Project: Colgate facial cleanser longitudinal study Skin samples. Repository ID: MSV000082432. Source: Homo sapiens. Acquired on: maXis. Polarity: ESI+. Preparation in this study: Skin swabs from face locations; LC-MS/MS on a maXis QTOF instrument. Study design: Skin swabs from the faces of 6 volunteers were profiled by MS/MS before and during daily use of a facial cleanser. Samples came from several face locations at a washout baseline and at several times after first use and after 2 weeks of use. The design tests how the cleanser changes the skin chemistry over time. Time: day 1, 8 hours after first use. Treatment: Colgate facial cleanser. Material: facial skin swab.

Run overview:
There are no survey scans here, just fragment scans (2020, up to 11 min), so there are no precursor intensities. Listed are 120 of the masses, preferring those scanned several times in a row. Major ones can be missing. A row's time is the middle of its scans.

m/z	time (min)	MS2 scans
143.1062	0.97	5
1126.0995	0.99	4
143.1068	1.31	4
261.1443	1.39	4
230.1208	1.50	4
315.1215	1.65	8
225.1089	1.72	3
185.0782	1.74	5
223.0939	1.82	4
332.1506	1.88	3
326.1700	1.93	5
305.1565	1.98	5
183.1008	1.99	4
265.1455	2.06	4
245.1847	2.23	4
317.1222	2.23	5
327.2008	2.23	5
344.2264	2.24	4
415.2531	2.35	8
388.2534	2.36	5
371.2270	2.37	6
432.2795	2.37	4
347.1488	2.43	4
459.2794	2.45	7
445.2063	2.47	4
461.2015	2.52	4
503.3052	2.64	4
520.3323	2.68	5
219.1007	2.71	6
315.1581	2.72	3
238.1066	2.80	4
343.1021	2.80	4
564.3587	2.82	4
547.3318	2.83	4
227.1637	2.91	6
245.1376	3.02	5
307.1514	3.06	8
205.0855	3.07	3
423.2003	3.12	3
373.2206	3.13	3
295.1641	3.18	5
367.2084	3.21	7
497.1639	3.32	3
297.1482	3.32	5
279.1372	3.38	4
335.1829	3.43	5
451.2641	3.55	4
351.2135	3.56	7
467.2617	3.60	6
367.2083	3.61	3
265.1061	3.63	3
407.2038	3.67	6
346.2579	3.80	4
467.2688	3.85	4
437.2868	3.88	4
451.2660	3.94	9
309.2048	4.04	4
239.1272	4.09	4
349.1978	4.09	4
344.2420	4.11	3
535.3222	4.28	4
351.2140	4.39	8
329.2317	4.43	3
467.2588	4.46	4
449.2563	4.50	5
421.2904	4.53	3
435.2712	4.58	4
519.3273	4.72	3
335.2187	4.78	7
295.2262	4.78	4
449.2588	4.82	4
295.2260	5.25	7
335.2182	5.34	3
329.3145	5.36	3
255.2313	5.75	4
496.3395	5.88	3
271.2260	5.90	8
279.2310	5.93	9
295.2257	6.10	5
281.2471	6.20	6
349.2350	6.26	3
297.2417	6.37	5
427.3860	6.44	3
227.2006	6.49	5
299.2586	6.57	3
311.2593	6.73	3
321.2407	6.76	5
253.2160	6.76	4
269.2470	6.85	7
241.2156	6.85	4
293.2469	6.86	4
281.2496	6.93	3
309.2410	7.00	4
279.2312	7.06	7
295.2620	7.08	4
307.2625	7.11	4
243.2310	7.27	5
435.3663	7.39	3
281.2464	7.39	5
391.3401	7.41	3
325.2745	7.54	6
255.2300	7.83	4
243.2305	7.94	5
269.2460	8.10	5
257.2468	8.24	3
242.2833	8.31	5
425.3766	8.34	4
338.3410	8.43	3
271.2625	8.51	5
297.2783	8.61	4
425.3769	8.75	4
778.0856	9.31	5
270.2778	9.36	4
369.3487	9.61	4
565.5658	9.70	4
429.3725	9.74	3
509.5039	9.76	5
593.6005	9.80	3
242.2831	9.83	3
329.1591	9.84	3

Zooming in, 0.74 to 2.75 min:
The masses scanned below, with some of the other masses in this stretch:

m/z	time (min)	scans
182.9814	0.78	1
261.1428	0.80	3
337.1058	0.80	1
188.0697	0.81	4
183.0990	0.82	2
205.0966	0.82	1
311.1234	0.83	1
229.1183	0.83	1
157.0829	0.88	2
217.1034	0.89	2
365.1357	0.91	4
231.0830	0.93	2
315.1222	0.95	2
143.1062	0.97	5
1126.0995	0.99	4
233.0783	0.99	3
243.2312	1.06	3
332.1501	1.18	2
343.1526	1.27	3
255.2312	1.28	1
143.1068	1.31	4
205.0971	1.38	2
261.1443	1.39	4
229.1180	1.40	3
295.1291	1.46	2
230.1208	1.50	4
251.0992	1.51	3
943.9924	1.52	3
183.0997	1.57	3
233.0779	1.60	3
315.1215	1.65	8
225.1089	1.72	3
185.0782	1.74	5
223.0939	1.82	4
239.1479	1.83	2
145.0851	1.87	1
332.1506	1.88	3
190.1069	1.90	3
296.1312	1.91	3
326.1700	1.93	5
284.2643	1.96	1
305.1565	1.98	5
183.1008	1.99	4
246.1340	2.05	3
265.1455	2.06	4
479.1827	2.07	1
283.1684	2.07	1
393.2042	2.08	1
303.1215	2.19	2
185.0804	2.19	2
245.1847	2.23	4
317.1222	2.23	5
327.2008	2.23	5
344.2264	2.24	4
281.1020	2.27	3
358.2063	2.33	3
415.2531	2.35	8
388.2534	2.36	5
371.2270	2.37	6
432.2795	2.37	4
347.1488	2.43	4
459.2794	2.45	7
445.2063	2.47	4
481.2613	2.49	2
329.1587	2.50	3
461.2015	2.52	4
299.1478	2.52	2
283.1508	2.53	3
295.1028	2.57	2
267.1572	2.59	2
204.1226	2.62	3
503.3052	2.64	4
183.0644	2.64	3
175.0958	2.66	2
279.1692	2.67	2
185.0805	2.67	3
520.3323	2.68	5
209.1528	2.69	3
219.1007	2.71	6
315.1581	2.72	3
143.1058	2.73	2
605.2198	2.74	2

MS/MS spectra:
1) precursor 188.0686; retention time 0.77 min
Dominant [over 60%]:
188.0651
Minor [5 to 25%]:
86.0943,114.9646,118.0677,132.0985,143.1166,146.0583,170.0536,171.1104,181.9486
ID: Losses from the precursor: C2H2O to 146.0583.

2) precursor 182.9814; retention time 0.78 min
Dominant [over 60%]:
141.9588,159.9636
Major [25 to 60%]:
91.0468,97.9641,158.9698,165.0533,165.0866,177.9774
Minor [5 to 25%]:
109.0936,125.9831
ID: Reads as inorganic or metal-containing ion. This scan alone may not settle the call. Confidence 0.69.

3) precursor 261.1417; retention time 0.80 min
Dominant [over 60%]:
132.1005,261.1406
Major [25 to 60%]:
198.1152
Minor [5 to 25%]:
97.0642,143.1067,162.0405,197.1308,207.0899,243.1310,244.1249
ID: C11H21N2O5+; most likely C11H20N2O5 as [M+H]+. No structure assigned. Confidence 0.78. Class: Carboxylic acids and derivatives. This scan alone may not settle the call.
Candidates for C11H20N2O5 [M+H]+, with the chance of each: 0.14 gamma-Glutamylleucine, CC(C)CC(NC(=O)CCC(N)C(=O)O)C(=O)O | 0.05 6-[[(4S)-4-amino-4-carboxybutanoyl]amino]hexanoic acid, NC(CCC(=O)NCCCCCC(=O)O)C(=O)O | 0.05 gamma-Glu-Ile, CCC(C)C(NC(=O)CCC(N)C(=O)O)C(=O)O | 0.76 none of these
Fragment ions: m/z 261.1406 precursor | m/z 243.1310 C11H19N2O4+ (H2O lost) | m/z 143.1067 C8H15O2+ (C3H6N2O3 lost) | m/z 132.1005 C6H14NO2+ (C5H7NO3 lost) | m/z 97.0642 C6H9O+ (C5H12N2O4 lost)

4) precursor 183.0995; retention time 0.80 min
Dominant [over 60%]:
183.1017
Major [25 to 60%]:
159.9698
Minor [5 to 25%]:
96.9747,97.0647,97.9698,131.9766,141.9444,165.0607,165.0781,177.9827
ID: Reads as inorganic or metal-containing ion. This scan alone may not settle the call. Confidence 0.78.

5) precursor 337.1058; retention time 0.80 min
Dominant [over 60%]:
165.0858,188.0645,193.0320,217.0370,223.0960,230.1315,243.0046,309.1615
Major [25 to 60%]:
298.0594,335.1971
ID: Tentative composition C18H18NaO5+. Another ion of the same compound would help confirm this.

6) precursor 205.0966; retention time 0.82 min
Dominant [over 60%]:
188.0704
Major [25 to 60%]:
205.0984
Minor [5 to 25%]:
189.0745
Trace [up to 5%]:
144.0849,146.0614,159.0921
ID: Likely Tryptophan, NC(Cc1c[nH]c2ccccc12)C(=O)O (C11H12N2O2, [M+H]+). Confidence 0.78. Class: Indoles and derivatives.
Candidates for C11H12N2O2 [M+H]+, with the chance of each: 0.78 Tryptophan, NC(Cc1c[nH]c2ccccc12)C(=O)O | 0.22 none of these
Fragment ions: m/z 188.0704 C11H10NO2+ (NH3 lost)

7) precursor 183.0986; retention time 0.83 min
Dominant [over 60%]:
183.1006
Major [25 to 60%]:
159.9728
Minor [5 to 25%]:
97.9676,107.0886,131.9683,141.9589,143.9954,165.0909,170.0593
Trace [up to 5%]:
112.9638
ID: Reads as inorganic or metal-containing ion. Confidence 0.80.

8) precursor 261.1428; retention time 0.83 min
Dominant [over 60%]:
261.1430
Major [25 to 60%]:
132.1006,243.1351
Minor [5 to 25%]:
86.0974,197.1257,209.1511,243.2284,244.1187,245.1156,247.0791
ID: Composition C11H21N2O5+; not identified further. This scan alone may not settle the call.

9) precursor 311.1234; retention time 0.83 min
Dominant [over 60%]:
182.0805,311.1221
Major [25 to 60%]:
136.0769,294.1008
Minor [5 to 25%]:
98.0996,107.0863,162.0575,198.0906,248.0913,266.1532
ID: [M+H]+ of C14H18N2O6; a weak lead is Glutamyltyrosine, NC(CCC(=O)NC(Cc1ccc(O)cc1)C(=O)O)C(=O)O or something close to it. Confidence 0.60. Class: Carboxylic acids and derivatives.
Candidates for C14H18N2O6 [M+H]+, with the chance of each: 0.43 Glutamyltyrosine, NC(CCC(=O)NC(Cc1ccc(O)cc1)C(=O)O)C(=O)O | 0.12 alpha-Glutamyl-Tyrosine, NC(CCC(=O)O)C(=O)NC(Cc1ccc(O)cc1)C(=O)O | 0.45 none of these
Fragment ions: m/z 311.1221 precursor | m/z 248.0913 C13H14NO4+ (CH5NO2 lost) | m/z 198.0906 C13H12NO+ | m/z 182.0805 C9H12NO3+ (C5H7NO3 lost)

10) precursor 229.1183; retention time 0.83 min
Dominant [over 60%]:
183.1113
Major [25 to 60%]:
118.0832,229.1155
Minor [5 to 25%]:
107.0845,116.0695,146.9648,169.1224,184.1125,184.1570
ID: C10H17N2O4+; most likely C10H16N2O4 as [M+H]+. No structure assigned. Confidence 0.88. Class: Carboxylic acids and derivatives.
Candidates for C10H16N2O4 [M+H]+, with the chance of each: 0.11 Pyroglutamylvaline, CC(C)C(NC(=O)C1CCC(=O)N1)C(=O)O | 0.89 none of these
Fragment ions: m/z 229.1155 precursor | m/z 183.1113 C9H15N2O2+ (CH2O2 lost) | m/z 116.0695 C5H10NO2+ (C5H7NO2 lost) | m/z 107.0845 C8H11+ (C2H6N2O4 lost)

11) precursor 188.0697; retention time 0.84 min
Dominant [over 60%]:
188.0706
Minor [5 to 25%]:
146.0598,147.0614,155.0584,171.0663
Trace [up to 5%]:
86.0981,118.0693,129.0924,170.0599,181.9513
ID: Elutes with scan 6, and together they fit one molecule, C11H12N2O2, as [M+H]+ there and [M+H-NH3]+ here. The ion is then C11H10NO2+.

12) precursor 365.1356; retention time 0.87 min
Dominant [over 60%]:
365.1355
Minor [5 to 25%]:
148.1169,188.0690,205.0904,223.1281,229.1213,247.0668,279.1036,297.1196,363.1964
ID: Tentative composition C20H22NaO5+. Another ion of the same compound would help confirm this.

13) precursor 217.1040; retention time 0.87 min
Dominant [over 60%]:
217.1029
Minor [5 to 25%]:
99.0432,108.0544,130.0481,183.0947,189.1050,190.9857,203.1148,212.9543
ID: Tentative composition C6H13N6O3+. This scan alone may not settle the call.

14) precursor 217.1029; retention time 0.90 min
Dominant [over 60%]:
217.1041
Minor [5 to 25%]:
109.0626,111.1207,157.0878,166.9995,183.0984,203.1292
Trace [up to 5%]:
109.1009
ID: Tentative composition C6H13N6O3+. This scan alone may not settle the call.

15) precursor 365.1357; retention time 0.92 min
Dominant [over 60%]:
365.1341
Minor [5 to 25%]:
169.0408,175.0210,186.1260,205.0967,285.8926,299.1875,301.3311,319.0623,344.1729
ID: Tentative composition C20H22NaO5+. Another ion of the same compound would help confirm this.

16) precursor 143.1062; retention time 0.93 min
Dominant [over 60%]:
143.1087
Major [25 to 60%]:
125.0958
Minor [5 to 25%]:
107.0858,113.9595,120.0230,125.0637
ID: Losses from the precursor: H2O to 125.0958, 2 H2O to 107.0858.

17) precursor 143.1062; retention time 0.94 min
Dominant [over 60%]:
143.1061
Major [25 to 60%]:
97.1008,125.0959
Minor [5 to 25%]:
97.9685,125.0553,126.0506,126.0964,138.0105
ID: Composition C8H15O2+; not identified further. This scan alone may not settle the call. Confidence 0.91.
Candidates for C8H14O2 [M+H]+, with the chance of each: 0.11 4,4-diethyl-3-methyloxetan-2-one, CCC1(CC)OC(=O)C1C | 0.07 CCCC1CCCC(=O)O1 | 0.05 3,4-diethyl-4-methyloxetan-2-one, CCC1C(=O)OC1(C)CC | 0.03 gamma-Octanolactone, CCCCC1CCC(=O)O1 | 0.74 none of these
Fragment ions: m/z 143.1061 precursor | m/z 125.0959 C8H13O+ (H2O lost) | m/z 97.1008 C7H13+ (CH2O2 lost)

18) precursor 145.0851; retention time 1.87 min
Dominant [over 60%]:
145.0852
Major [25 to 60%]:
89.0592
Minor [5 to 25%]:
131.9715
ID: Tentative composition C7H13O3+. This scan alone may not settle the call. Confidence 0.71.
Fragment ions: m/z 145.0852 precursor | m/z 89.0592 C4H9O2+ (C3H4O lost)

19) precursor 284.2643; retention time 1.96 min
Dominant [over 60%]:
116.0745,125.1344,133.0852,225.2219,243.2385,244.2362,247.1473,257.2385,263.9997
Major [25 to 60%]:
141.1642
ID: Unknown.

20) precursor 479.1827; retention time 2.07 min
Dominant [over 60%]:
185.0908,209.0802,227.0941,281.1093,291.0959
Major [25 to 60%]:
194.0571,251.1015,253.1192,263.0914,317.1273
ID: Losses from the precursor: C6H10O5 to 317.1273.

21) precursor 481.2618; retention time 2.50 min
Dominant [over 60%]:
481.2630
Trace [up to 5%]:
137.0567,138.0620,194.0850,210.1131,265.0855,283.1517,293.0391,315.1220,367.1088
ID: Composition C20H42NaO11+; not identified further. Another ion of the same compound would help confirm this.

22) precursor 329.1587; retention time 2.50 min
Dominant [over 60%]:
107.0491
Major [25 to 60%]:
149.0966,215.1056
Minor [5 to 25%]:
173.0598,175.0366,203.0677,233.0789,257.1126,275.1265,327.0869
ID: C16H25O7+; most likely C16H24O7 as [M+H]+. No structure assigned. This scan alone may not settle the call. Confidence 0.81.
Candidates for C16H24O7 [M+H]+, with the chance of each: 0.33 Rhododendrin, CC(CCc1ccc(O)cc1)OC1OC(CO)C(O)C(O)C1O | 0.10 CC(O)CCc1ccc(OC2OC(CO)C(O)C(O)C2O)cc1 | 0.57 none of these
Fragment ions: m/z 275.1265 C16H19O4+ (3 H2O lost) | m/z 233.0789 C13H13O4+ | m/z 215.1056 C14H15O2+ | m/z 175.0366 C10H7O3+ | m/z 173.0598 C11H9O2+ | m/z 107.0491 C7H7O+

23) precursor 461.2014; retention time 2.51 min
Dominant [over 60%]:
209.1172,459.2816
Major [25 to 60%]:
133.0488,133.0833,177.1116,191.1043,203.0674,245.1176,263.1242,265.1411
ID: Composition C21H33O11+; not identified further. Confidence 0.99.
Fragment ions: m/z 265.1411 C15H21O4+ (C6H12O7 lost) | m/z 263.1242 C15H19O4+ (C6H14O7 lost) | m/z 245.1176 C15H17O3+ | m/z 209.1172 C12H17O3+ | m/z 203.0674 C12H11O3+ | m/z 191.1043 C12H15O2+ | m/z 177.1116 C8H17O4+ | m/z 133.0488 C5H9O4+

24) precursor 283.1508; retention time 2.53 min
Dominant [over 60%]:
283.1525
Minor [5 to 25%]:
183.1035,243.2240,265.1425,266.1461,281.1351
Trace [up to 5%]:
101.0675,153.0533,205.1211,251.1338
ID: Tentative composition C15H23O5+. This scan alone may not settle the call.

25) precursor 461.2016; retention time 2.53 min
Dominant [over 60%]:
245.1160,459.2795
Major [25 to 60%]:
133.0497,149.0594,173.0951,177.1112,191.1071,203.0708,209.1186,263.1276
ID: Composition C21H33O11+; not identified further. This scan alone may not settle the call.

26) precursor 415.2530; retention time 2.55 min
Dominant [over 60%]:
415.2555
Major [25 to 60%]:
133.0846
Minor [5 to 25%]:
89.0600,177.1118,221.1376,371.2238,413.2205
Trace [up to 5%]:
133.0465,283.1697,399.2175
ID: By mass alone: 89.0600 C4H9O2+. Commonly read as 89.0600 (polyethylene glycol unit), though other structures fit. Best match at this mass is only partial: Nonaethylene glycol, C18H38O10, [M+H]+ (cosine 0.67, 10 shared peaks).

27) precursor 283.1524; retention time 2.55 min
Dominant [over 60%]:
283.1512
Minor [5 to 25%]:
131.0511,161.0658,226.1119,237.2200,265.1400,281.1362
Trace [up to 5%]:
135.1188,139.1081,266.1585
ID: Tentative composition C15H23O5+. This scan alone may not settle the call.

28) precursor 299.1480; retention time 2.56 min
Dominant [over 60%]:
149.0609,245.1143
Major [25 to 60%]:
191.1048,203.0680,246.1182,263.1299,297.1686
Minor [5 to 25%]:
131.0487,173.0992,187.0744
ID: Tentative composition C15H23O6+. This scan alone may not settle the call. Confidence 0.78.
Fragment ions: m/z 245.1143 C15H17O3+ (3 H2O lost) | m/z 203.0680 C12H11O3+ | m/z 191.1048 C12H15O2+ (C3H8O4 lost) | m/z 187.0744 C12H11O2+ | m/z 131.0487 C9H7O+

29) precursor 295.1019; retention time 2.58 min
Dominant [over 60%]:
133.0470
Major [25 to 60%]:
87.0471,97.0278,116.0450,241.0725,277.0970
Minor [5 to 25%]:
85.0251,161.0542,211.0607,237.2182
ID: C11H19O9+; most likely C11H18O9 as [M+H]+. No structure assigned. Some main peaks are unassigned, so the spectrum may be mixed.

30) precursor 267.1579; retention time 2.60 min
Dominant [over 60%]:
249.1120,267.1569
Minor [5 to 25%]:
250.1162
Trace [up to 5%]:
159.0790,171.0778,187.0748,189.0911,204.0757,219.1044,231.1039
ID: Tentative composition C15H23O4+. This scan alone may not settle the call. Some main peaks are unassigned, so the spectrum may be mixed.

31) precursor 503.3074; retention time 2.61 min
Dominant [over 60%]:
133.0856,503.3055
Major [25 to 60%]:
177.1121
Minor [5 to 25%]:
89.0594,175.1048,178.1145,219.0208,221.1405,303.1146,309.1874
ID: Likely undecaethylene glycol, OCCOCCOCCOCCOCCOCCOCCOCCOCCOCCOCCO (C22H46O12, [M+H]+).

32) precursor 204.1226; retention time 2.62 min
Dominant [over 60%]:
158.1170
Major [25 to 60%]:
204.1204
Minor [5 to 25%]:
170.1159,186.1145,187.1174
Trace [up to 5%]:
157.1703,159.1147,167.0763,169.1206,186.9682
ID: Composition C9H18NO4+; not identified further. Confidence 0.98. Class: Carboxylic acids and derivatives. This scan alone may not settle the call.
Fragment ions: m/z 204.1204 precursor | m/z 158.1170 C8H16NO2+ (CH2O2 lost)

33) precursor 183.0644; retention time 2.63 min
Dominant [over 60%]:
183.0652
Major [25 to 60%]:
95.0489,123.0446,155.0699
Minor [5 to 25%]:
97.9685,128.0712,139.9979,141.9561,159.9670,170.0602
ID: Likely Syringaldehyde, COc1cc(C=O)cc(OC)c1O (C9H10O4, [M+H]+). Confidence 0.76. Class: Phenols. This scan alone may not settle the call.
Candidates for C9H10O4 [M+H]+, with the chance of each: 0.76 Syringaldehyde, COc1cc(C=O)cc(OC)c1O | 0.24 none of these
Fragment ions: m/z 183.0652 precursor | m/z 155.0699 C8H11O3+ (CO lost) | m/z 123.0446 C7H7O2+ (C2H4O2 lost) | m/z 95.0489 C6H7O+ (C3H4O3 lost)

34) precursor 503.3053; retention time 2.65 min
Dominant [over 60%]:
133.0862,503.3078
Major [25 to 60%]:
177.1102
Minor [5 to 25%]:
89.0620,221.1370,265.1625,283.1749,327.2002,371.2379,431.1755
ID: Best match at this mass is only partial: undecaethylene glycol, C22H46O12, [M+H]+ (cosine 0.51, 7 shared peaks).

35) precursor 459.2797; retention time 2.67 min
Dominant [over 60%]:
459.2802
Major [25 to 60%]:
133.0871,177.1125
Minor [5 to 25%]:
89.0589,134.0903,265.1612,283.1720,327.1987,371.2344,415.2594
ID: Likely decaethylene glycol, OCCOCCOCCOCCOCCOCCOCCOCCOCCOCCO (C20H42O11, [M+H]+). Confidence 0.83. Class: Organooxygen compounds.
Candidates for C20H42O11 [M+H]+, with the chance of each: 0.83 decaethylene glycol, OCCOCCOCCOCCOCCOCCOCCOCCOCCOCCO | 0.17 none of these
Fragment ions: m/z 459.2802 precursor | m/z 327.1987 C14H31O8+ (*OCCOCCOCCOCCOCCOCCOCCO) | m/z 283.1720 C12H27O7+ (*OCCOCCOCCOCCOCCOCCO) | m/z 265.1612 C12H25O6+ (*CCOCCOCCOCCOCCOCCO) | m/z 177.1125 C8H17O4+ (*CCOCCOCCOCCO) | m/z 89.0589 C4H9O2+ (*CCOCCO)

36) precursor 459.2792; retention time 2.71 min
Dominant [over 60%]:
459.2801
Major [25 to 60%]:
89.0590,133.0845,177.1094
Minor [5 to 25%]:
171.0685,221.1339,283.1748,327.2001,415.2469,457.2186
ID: Composition C20H43O11+; not identified further.

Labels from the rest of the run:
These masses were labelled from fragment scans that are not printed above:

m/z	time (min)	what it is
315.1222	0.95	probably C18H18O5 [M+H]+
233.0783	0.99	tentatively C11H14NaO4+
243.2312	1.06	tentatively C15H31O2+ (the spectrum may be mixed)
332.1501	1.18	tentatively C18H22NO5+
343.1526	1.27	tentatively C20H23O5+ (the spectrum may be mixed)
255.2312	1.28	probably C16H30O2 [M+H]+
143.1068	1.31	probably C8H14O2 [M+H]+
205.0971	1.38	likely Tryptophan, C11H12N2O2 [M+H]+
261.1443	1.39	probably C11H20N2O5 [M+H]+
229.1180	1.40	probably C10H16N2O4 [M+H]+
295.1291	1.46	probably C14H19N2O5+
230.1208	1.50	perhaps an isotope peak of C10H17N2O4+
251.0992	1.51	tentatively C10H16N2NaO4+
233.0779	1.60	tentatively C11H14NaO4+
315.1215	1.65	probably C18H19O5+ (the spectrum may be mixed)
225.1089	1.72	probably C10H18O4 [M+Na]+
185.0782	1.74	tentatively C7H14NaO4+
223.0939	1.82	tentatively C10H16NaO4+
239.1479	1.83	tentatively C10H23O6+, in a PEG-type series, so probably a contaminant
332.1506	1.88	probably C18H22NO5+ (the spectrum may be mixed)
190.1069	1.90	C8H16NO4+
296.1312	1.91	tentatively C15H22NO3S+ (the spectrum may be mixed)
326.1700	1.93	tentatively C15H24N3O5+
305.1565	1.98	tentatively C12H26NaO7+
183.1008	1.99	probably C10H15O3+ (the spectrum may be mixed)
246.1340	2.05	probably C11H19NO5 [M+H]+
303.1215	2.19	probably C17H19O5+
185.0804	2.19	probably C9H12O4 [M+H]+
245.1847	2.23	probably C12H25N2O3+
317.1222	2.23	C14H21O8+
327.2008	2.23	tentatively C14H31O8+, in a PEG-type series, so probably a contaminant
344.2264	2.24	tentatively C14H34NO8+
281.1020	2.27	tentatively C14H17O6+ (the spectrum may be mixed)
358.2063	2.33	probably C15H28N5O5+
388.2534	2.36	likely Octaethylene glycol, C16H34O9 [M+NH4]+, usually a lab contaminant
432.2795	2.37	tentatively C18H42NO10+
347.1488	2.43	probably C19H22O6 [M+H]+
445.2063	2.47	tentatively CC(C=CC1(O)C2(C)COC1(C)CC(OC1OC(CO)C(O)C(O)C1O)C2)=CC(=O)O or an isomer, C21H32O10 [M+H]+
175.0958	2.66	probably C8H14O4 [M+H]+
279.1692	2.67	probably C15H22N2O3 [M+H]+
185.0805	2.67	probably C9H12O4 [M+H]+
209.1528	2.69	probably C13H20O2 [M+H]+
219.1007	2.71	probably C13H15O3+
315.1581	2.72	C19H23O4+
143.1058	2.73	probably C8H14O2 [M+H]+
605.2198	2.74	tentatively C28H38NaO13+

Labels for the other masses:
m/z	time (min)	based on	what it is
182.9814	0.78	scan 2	probably an inorganic or metal-containing ion
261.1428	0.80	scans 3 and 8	probably C11H20N2O5 [M+H]+
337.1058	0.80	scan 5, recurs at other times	tentatively C18H18NaO5+ (perhaps background, or a peak's tail)
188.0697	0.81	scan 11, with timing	probably [M+H-NH3]+ of the molecule that gives 205.0966 (likely Tryptophan)
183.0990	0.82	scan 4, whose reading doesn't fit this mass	unknown
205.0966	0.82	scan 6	likely Tryptophan, C11H12N2O2 [M+H]+
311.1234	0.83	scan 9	tentatively Glutamyltyrosine or an isomer, C14H18N2O6 [M+H]+
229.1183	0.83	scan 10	probably C10H16N2O4 [M+H]+
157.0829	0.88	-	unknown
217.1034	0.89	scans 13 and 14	tentatively C6H13N6O3+
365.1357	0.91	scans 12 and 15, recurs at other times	tentatively C20H22NaO5+ (perhaps background, or a peak's tail)
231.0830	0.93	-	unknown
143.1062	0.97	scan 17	probably C8H15O2+
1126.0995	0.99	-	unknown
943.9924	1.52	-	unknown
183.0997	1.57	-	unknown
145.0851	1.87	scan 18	tentatively C7H13O3+
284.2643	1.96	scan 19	unknown
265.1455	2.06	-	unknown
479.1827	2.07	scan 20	unknown
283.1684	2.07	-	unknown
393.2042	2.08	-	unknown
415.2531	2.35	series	likely an ethoxylated polymer, in a series 44.026 Da apart in neutral mass
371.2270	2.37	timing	probably [M+H]+ of the molecule that gives 388.2534 (likely Octaethylene glycol), usually a lab contaminant
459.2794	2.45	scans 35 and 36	likely decaethylene glycol, C20H42O11 [M+H]+, usually a lab contaminant
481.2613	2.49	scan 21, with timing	probably [M+Na]+ of the molecule that gives 459.2794 (likely decaethylene glycol), usually a lab contaminant
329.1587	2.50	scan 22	probably C16H24O7 [M+H]+
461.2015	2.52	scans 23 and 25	C21H33O11+
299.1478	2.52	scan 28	tentatively C15H23O6+
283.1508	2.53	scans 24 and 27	tentatively C15H23O5+
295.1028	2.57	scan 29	probably C11H18O9 [M+H]+ (the spectrum may be mixed)
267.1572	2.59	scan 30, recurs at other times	tentatively C15H23O4+ (the spectrum may be mixed) (perhaps background, or a peak's tail)
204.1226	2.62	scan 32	probably C9H18NO4+
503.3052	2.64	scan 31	likely undecaethylene glycol, C22H46O12 [M+H]+, usually a lab contaminant
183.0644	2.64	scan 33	likely Syringaldehyde, C9H10O4 [M+H]+
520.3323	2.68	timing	probably [M+NH4]+ of the molecule that gives 503.3052 (likely undecaethylene glycol), usually a lab contaminant

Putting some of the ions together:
- At 0.82 min, 2 masses probably come from one molecule, likely Tryptophan (C11H12N2O2): 205.0966 [M+H]+ and 188.0697 [M+H-NH3]+.
- At 2.36 min, 2 masses probably come from one molecule, likely Octaethylene glycol (C16H34O9), usually a lab contaminant: 388.2534 [M+NH4]+ and 371.2270 [M+H]+.
- At 2.45 min, 2 masses probably come from one molecule, likely decaethylene glycol (C20H42O11), usually a lab contaminant: 459.2794 [M+H]+ and 481.2613 [M+Na]+.
- At 2.64 min, 2 masses probably come from one molecule, likely undecaethylene glycol (C22H46O12), usually a lab contaminant: 503.3052 [M+H]+ and 520.3323 [M+NH4]+.